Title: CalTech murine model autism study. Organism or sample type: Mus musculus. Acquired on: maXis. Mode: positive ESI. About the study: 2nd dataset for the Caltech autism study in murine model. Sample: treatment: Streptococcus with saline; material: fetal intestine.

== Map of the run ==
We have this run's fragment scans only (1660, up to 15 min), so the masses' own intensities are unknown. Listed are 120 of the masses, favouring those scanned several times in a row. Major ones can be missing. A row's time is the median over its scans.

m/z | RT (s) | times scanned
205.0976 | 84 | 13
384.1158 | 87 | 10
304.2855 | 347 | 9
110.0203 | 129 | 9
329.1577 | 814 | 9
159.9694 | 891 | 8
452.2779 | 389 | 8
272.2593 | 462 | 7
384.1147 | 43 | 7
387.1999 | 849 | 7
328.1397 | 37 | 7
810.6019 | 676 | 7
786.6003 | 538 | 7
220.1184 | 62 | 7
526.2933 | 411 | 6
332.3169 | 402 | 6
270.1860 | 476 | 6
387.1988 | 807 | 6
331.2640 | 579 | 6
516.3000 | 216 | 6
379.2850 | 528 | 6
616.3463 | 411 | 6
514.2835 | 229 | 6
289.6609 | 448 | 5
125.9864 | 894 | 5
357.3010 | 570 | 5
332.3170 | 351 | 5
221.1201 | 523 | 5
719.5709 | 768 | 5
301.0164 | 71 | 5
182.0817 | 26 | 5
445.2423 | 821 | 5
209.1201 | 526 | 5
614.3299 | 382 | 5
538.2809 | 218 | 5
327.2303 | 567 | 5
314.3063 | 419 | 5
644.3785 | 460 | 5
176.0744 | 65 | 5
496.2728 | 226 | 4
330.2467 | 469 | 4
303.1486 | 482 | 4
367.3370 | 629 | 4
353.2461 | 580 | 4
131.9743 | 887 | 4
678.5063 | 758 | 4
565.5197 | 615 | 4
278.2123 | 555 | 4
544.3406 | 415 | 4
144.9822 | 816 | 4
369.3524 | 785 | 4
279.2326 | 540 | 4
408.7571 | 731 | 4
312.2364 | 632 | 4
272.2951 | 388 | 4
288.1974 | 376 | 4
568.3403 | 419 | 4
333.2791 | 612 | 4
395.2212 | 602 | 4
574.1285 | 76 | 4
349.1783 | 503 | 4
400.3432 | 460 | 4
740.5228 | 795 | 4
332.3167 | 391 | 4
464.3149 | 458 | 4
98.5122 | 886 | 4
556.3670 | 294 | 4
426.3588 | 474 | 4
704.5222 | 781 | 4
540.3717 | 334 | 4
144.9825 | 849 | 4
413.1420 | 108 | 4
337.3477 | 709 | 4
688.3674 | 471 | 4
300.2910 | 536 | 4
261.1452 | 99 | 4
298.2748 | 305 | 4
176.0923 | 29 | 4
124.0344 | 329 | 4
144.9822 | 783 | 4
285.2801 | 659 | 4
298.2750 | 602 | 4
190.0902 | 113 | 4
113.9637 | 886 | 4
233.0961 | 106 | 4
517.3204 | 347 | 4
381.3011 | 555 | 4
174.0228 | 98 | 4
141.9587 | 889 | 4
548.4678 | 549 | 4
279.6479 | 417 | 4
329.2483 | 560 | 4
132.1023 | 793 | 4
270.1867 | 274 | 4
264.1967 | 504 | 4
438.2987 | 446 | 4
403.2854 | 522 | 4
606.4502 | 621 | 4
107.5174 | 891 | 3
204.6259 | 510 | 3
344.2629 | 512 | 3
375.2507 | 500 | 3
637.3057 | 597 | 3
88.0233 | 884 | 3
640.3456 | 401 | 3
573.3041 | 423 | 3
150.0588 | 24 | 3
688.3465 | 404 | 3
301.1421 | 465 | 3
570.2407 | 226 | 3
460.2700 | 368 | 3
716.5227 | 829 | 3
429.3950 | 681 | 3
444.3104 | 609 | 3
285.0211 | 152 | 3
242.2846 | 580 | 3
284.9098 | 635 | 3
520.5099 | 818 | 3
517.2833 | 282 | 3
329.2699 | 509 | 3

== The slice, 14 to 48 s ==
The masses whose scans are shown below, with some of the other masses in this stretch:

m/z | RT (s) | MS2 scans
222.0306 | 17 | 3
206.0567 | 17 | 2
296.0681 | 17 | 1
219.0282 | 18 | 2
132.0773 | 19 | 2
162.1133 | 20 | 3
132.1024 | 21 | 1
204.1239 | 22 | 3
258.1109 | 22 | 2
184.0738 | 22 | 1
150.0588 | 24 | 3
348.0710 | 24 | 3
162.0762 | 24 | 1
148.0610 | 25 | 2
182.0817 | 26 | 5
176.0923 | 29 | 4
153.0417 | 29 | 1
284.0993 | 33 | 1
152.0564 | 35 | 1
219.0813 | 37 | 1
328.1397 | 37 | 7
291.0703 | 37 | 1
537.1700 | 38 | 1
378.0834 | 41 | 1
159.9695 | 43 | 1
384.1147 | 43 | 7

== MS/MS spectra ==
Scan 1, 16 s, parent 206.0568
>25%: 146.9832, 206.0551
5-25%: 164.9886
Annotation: Best ion formula, uncertain: C5H14NNaO4P+. This scan alone may not settle the call.

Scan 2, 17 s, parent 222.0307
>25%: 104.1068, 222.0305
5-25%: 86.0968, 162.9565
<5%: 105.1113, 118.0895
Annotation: Likely Phosphocholine, C[N+](C)(C)CCOP(=O)([O-])O (C5H14NO4P, [M+K]+). Class: Organic phosphoric acids and derivatives.
Possible structures for C5H14NO4P [M+K]+ (probability):
- Phosphocholine, C[N+](C)(C)CCOP(=O)([O-])O (0.78)
- none of these (0.22)
Assigned peaks:
- 86.0968: C5H12N+
- 104.1068: C5H14NO+ choline
- 162.9565: C2H5KO4P+ (C3H9N lost)
- 222.0305: precursor

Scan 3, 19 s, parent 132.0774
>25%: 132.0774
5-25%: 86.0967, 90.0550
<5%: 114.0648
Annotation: The ion is C4H10N3O2+.

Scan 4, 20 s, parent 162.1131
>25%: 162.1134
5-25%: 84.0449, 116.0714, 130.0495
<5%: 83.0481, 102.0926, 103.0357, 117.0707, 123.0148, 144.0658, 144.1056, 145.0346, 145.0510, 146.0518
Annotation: The ion is C7H16NO3+. This scan alone may not settle the call.
Assigned peaks:
- 84.0449: C4H6NO+
- 116.0714: C5H10NO2+ (C2H6O lost)
- 162.1134: precursor

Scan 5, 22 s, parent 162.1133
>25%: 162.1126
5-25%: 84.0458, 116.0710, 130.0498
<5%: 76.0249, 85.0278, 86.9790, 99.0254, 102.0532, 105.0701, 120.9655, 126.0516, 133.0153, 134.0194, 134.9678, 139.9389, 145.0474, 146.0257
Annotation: The ion is C7H16NO3+. This scan alone may not settle the call.

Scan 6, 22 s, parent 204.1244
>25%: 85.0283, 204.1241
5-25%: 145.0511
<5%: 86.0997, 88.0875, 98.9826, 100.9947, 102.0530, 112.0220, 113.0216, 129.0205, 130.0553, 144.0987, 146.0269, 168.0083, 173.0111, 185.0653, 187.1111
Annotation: Best ion formula, uncertain: C9H18NO4+. This scan alone may not settle the call.
Assigned peaks:
- 85.0283: C4H5O2+
- 204.1241: precursor

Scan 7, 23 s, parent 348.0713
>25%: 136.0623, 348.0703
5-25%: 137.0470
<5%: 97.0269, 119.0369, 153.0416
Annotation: Likely adenosine 5'-monophosphate, Nc1ncnc2c1ncn2C1OC(COP(=O)(O)O)C(O)C1O (C10H14N5O7P, [M+H]+).
Possible structures for C10H14N5O7P [M+H]+ (probability):
- adenosine 5'-monophosphate, Nc1ncnc2c1ncn2C1OC(COP(=O)(O)O)C(O)C1O (0.80)
- 3'-AMP, Nc1ncnc2c1ncn2C1OC(CO)C(OP(=O)(O)O)C1O (0.03)
- none of these (0.17)
Assigned peaks:
- 136.0623: C5H6N5+ protonated adenine
- 348.0703: precursor

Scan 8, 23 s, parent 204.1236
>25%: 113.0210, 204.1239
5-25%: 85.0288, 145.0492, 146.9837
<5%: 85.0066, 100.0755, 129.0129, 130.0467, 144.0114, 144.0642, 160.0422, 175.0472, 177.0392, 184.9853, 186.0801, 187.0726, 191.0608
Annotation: Best ion formula, uncertain: C9H18NO4+.

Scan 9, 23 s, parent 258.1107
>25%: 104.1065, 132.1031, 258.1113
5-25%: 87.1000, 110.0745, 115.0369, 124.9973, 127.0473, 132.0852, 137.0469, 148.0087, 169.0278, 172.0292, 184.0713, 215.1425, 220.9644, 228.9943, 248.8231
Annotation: Best ion formula, uncertain: C8H21NO6P+.

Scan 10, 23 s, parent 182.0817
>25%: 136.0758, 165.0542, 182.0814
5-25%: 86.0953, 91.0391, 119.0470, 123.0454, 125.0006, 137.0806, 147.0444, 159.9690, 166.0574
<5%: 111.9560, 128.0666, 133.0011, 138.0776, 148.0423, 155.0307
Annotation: C9H11NO3, seen as [M+H]+; assigned to Tyrosine, NC(Cc1ccc(O)cc1)C(=O)O. This scan alone may not settle the call.
Possible structures for C9H11NO3 [M+H]+ (probability):
- Tyrosine, NC(Cc1ccc(O)cc1)C(=O)O (0.91)
- none of these (0.09)
Assigned peaks:
- 91.0391: C3H7O3+ (C6H5N lost)
- 136.0758: C8H10NO+ tyrosine immonium
- 147.0444: C9H7O2+ (H2O + NH3 lost)
- 165.0542: C9H9O3+ (NH3 lost)
- 182.0814: precursor

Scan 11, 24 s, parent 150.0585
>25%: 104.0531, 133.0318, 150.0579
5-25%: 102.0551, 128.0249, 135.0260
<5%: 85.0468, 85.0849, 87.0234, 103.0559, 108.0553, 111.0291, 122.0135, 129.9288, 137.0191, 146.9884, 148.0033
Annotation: Likely Methionine, CSCCC(N)C(=O)O (C5H11NO2S, [M+H]+). Class: Carboxylic acids and derivatives. This scan alone may not settle the call.
Possible structures for C5H11NO2S [M+H]+ (probability):
- Methionine, CSCCC(N)C(=O)O (0.85)
- none of these (0.15)
Assigned peaks:
- 102.0551: C4H8NO2+ (CH4S lost)
- 104.0531: C4H10NS+ (CH2O2 lost)
- 133.0318: C5H9O2S+ (NH3 lost)
- 150.0579: precursor

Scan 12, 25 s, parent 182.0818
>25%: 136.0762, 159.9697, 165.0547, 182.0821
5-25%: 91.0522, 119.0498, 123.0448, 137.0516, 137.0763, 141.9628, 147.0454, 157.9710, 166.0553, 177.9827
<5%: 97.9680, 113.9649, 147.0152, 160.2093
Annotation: C9H11NO3, seen as [M+H]+; assigned to Tyrosine, NC(Cc1ccc(O)cc1)C(=O)O. This scan alone may not settle the call.
Possible structures for C9H11NO3 [M+H]+ (probability):
- Tyrosine, NC(Cc1ccc(O)cc1)C(=O)O (0.91)
- none of these (0.09)
Assigned peaks:
- 119.0498: C8H7O+ (CH5NO2 lost)
- 123.0448: C7H7O2+ (C2H5NO lost)
- 136.0762: C8H10NO+ tyrosine immonium
- 147.0454: C9H7O2+ (H2O + NH3 lost)
- 165.0547: C9H9O3+ (NH3 lost)
- 182.0821: precursor

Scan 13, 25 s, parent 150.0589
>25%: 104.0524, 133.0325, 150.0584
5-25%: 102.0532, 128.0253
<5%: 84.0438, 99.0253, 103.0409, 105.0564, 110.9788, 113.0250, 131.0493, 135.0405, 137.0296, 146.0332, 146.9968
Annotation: Likely Methionine, CSCCC(N)C(=O)O (C5H11NO2S, [M+H]+). Class: Carboxylic acids and derivatives. This scan alone may not settle the call.
Possible structures for C5H11NO2S [M+H]+ (probability):
- Methionine, CSCCC(N)C(=O)O (0.83)
- none of these (0.17)
Assigned peaks:
- 84.0438: C4H6NO+
- 104.0524: C4H10NS+ (CH2O2 lost)
- 133.0325: C5H9O2S+ (NH3 lost)
- 150.0584: precursor

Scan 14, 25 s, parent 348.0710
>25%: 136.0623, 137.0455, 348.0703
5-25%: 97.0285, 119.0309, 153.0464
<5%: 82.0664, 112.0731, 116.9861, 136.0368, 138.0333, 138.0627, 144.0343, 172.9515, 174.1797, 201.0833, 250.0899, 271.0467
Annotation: C10H15N5O7P+; most likely C10H14N5O7P as [M+H]+. No structure assigned.
Possible structures for C10H14N5O7P [M+H]+ (probability):
- 2'-Adenylic acid, Nc1ncnc2c1ncn2C1OC(CO)C(O)C1OP(=O)(O)O (0.25)
- adenosine 5'-monophosphate, Nc1ncnc2c1ncn2C1OC(COP(=O)(O)O)C(O)C1O (0.20)
- N=c1ncn(C2OC(COP(=O)(O)O)C(O)C2O)c2nc[nH]c12 (0.09)
- 3'-AMP, Nc1ncnc2c1ncn2C1OC(CO)C(OP(=O)(O)O)C1O (0.07)
- Alpha-adenosine monophosphate, Nc1ncnc2ncn(C3OC(COP(=O)(O)O)C(O)C3O)c12 (0.05)
- none of these (0.34)
Assigned peaks:
- 97.0285: C5H5O2+
- 136.0623: C5H6N5+
- 348.0703: precursor

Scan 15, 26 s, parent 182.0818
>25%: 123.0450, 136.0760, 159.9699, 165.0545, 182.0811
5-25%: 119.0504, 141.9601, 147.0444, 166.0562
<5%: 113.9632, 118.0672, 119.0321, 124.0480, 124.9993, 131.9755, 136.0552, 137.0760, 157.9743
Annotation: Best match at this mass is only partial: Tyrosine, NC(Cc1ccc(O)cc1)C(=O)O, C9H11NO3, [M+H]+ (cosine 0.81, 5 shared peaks). Ranked ion formulas (unconfirmed): C9H12NO3+ 0.93. The first would be C9H11NO3 as [M+H]+. Assuming C9H12NO3+: assigned product ions: 165.0545 C9H9O3+, 147.0444 C9H7O2+, 136.0760 C8H10NO+, 123.0450 C7H7O2+, 119.0504 C8H7O+. Mass differences fit NH3 to 165.0545, CH2O2 to 136.0760.

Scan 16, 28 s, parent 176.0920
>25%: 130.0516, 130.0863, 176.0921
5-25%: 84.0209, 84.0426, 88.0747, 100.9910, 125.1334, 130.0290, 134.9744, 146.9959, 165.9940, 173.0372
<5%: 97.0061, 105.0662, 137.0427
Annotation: C7H14NO4+; most likely C7H13NO4 as [M+H]+. No structure assigned.

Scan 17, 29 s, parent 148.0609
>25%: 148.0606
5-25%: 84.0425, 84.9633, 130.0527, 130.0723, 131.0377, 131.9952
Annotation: The ion is C5H10NO4+.

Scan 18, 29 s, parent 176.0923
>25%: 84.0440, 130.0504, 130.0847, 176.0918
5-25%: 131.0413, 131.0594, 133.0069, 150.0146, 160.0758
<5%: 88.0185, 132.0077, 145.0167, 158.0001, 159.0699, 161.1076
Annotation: Tentatively Poly(gamma-ethyl L-glutamate), CCOC(=O)CCC(N)C(=O)O (C7H13NO4, [M+H]+). This scan alone may not settle the call.
Possible structures for C7H13NO4 [M+H]+ (probability):
- Poly(gamma-ethyl L-glutamate), CCOC(=O)CCC(N)C(=O)O (0.54)
- 2-(ethylamino)pentanedioic acid, CCNC(CCC(=O)O)C(=O)O (0.04)
- 4-amino-5-ethoxy-5-oxopentanoic acid, CCOC(=O)C(N)CCC(=O)O (0.03)
- none of these (0.39)
Assigned peaks:
- 84.0440: C4H6NO+ (C3H8O3 lost)
- 130.0504: C5H8NO3+ (C2H6O lost)
- 176.0918: precursor

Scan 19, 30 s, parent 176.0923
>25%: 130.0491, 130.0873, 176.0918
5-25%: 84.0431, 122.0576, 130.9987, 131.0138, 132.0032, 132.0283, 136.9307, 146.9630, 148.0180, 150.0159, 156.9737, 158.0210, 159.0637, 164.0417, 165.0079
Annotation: Best ion formula, uncertain: C7H14NO4+.

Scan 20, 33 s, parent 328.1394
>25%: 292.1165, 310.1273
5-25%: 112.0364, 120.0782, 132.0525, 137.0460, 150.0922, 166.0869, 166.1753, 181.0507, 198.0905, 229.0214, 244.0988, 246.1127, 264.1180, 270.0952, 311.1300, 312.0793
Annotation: Best ion formula, uncertain: C15H22NO7+.

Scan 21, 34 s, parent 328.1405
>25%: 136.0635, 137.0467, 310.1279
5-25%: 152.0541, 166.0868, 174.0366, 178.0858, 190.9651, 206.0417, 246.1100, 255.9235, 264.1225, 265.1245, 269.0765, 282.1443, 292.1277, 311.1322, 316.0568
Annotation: Best ion formula, uncertain: C15H22NO7+. This scan alone may not settle the call.

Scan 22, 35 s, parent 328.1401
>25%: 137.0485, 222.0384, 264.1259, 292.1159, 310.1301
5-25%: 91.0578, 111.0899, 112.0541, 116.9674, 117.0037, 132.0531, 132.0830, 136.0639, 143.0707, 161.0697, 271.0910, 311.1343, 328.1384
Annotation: Best ion formula, uncertain: C15H22NO7+. This scan alone may not settle the call.

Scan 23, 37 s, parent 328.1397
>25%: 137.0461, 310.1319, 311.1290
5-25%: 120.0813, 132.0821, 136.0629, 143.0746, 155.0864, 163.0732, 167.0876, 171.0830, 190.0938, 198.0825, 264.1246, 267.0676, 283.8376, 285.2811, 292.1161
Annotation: Best ion formula, uncertain: C15H22NO7+.

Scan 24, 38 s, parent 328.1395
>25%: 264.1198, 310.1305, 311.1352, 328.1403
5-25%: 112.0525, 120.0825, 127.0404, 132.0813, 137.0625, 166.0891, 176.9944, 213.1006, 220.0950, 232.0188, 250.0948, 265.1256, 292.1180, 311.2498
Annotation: C15H22NO7+; most likely C15H21NO7 as [M+H]+. No structure assigned.
Assigned peaks:
- 132.0813: C9H10N+
- 292.1180: C15H18NO5+ (2 H2O lost)
- 310.1305: C15H20NO6+ (H2O lost)
- 328.1403: precursor

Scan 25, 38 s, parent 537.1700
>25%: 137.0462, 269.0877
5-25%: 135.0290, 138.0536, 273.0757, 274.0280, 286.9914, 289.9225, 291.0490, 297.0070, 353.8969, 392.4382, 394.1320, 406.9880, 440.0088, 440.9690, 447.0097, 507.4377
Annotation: Tentatively Inosine, O=c1nc[nH]c2c1ncn2C1OC(CO)C(O)C1O (C10H12N4O5, [2M+H]+). Another ion of the same compound would help confirm this.
Assigned peaks:
- 135.0290: C4H7O5+
- 137.0462: C5H5N4O+
- 138.0536: C5H6N4O+•
- 291.0490: C10H7N6O5+
- 394.1320: C11H20N7O9+

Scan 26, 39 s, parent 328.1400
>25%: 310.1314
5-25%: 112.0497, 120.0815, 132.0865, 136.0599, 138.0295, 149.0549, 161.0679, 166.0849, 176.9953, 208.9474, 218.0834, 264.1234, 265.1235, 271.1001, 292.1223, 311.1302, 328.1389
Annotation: Best ion formula, uncertain: C15H22NO7+.

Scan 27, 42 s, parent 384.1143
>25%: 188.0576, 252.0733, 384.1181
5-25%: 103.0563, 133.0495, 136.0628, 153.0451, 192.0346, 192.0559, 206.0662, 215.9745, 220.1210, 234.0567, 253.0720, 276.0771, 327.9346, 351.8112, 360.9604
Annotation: Tentatively S-N6-succinyladenosine, O=C(O)CC(Nc1ncnc2c1ncn2C1OC(CO)C(O)C1O)C(=O)O (C14H17N5O8, [M+H]+).
Possible structures for C14H17N5O8 [M+H]+ (probability):
- S-N6-succinyladenosine, O=C(O)CC(Nc1ncnc2c1ncn2C1OC(CO)C(O)C1O)C(=O)O (0.51)
- none of these (0.49)
Assigned peaks:
- 133.0495: C5H9O4+
- 136.0628: C5H6N5+
- 188.0576: C8H6N5O+
- 206.0662: C7H12NO6+
- 220.1210: C12H16N2O2+•
- 252.0733: C9H10N5O4+
- 384.1181: precursor

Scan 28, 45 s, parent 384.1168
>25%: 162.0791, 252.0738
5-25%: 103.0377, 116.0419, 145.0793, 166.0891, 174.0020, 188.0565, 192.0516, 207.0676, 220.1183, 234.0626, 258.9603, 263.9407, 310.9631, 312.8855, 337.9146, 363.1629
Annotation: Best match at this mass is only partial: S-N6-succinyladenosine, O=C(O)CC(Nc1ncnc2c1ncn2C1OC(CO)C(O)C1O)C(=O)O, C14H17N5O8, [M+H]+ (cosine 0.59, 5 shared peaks). Mass differences fit C5H8O4 to 252.0738.

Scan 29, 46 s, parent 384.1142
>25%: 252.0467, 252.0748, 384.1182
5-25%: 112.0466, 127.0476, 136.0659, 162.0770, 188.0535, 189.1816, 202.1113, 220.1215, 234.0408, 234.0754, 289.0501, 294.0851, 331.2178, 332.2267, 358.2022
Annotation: Likely S-N6-succinyladenosine, O=C(O)CC(Nc1ncnc2c1ncn2C1OC(CO)C(O)C1O)C(=O)O or a close isomer (C14H17N5O8, [M+H]+).
Possible structures for C14H17N5O8 [M+H]+ (probability):
- S-N6-succinyladenosine, O=C(O)CC(Nc1ncnc2c1ncn2C1OC(CO)C(O)C1O)C(=O)O (0.45)
- none of these (0.55)
Assigned peaks:
- 220.1215: C12H16N2O2+•
- 234.0754: C10H10N4O3+•
- 252.0467: C6H10N3O8+
- 252.0748: C11H12N2O5+•
- 384.1182: precursor

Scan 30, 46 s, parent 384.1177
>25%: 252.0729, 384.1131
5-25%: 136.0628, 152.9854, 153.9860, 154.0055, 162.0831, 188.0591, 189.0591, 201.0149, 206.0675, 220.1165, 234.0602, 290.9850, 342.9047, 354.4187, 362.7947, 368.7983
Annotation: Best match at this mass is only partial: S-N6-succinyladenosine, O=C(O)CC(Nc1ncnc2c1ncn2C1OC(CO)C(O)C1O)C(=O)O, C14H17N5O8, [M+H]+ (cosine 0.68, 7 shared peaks).

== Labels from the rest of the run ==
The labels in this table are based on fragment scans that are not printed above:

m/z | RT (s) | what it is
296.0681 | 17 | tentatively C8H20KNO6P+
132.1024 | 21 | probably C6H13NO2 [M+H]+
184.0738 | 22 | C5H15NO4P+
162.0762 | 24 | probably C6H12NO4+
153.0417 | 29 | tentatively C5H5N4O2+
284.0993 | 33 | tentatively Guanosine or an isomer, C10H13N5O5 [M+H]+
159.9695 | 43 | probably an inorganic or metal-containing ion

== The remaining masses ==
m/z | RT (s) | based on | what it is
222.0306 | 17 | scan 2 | likely Phosphocholine, C5H14NO4P [M+K]+
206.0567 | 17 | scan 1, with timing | probably [M+Na]+ of the molecule that gives 222.0306 (likely Phosphocholine)
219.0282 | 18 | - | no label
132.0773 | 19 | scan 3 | probably C4H10N3O2+
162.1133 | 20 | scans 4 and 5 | probably C7H16NO3+
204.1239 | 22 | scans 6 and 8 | tentatively C9H18NO4+
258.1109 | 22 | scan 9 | tentatively C8H21NO6P+
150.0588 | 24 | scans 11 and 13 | likely Methionine, C5H11NO2S [M+H]+
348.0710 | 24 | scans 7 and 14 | likely adenosine 5'-monophosphate, C10H14N5O7P [M+H]+
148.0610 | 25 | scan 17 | probably C5H10NO4+
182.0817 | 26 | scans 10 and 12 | likely Tyrosine, C9H11NO3 [M+H]+
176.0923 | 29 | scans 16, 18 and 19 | tentatively Poly(gamma-ethyl L-glutamate), C7H13NO4 [M+H]+
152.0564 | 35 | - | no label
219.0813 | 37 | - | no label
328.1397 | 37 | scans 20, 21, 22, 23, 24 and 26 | probably C15H21NO7 [M+H]+
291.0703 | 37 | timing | probably [M+Na]+ of the molecule that gives 537.1700 (tentatively Inosine)
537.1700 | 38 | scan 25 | tentatively Inosine, C10H12N4O5 [2M+H]+
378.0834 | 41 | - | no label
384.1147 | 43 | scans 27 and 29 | likely S-N6-succinyladenosine or an isomer, C14H17N5O8 [M+H]+

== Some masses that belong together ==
- At 17 s, 2 masses probably come from one molecule, likely Phosphocholine (C5H14NO4P): 222.0306 [M+K]+ and 206.0567 [M+Na]+.
- At 38 s, 2 masses probably come from one molecule, tentatively Inosine (C10H12N4O5): 537.1700 [2M+H]+ and 291.0703 [M+Na]+.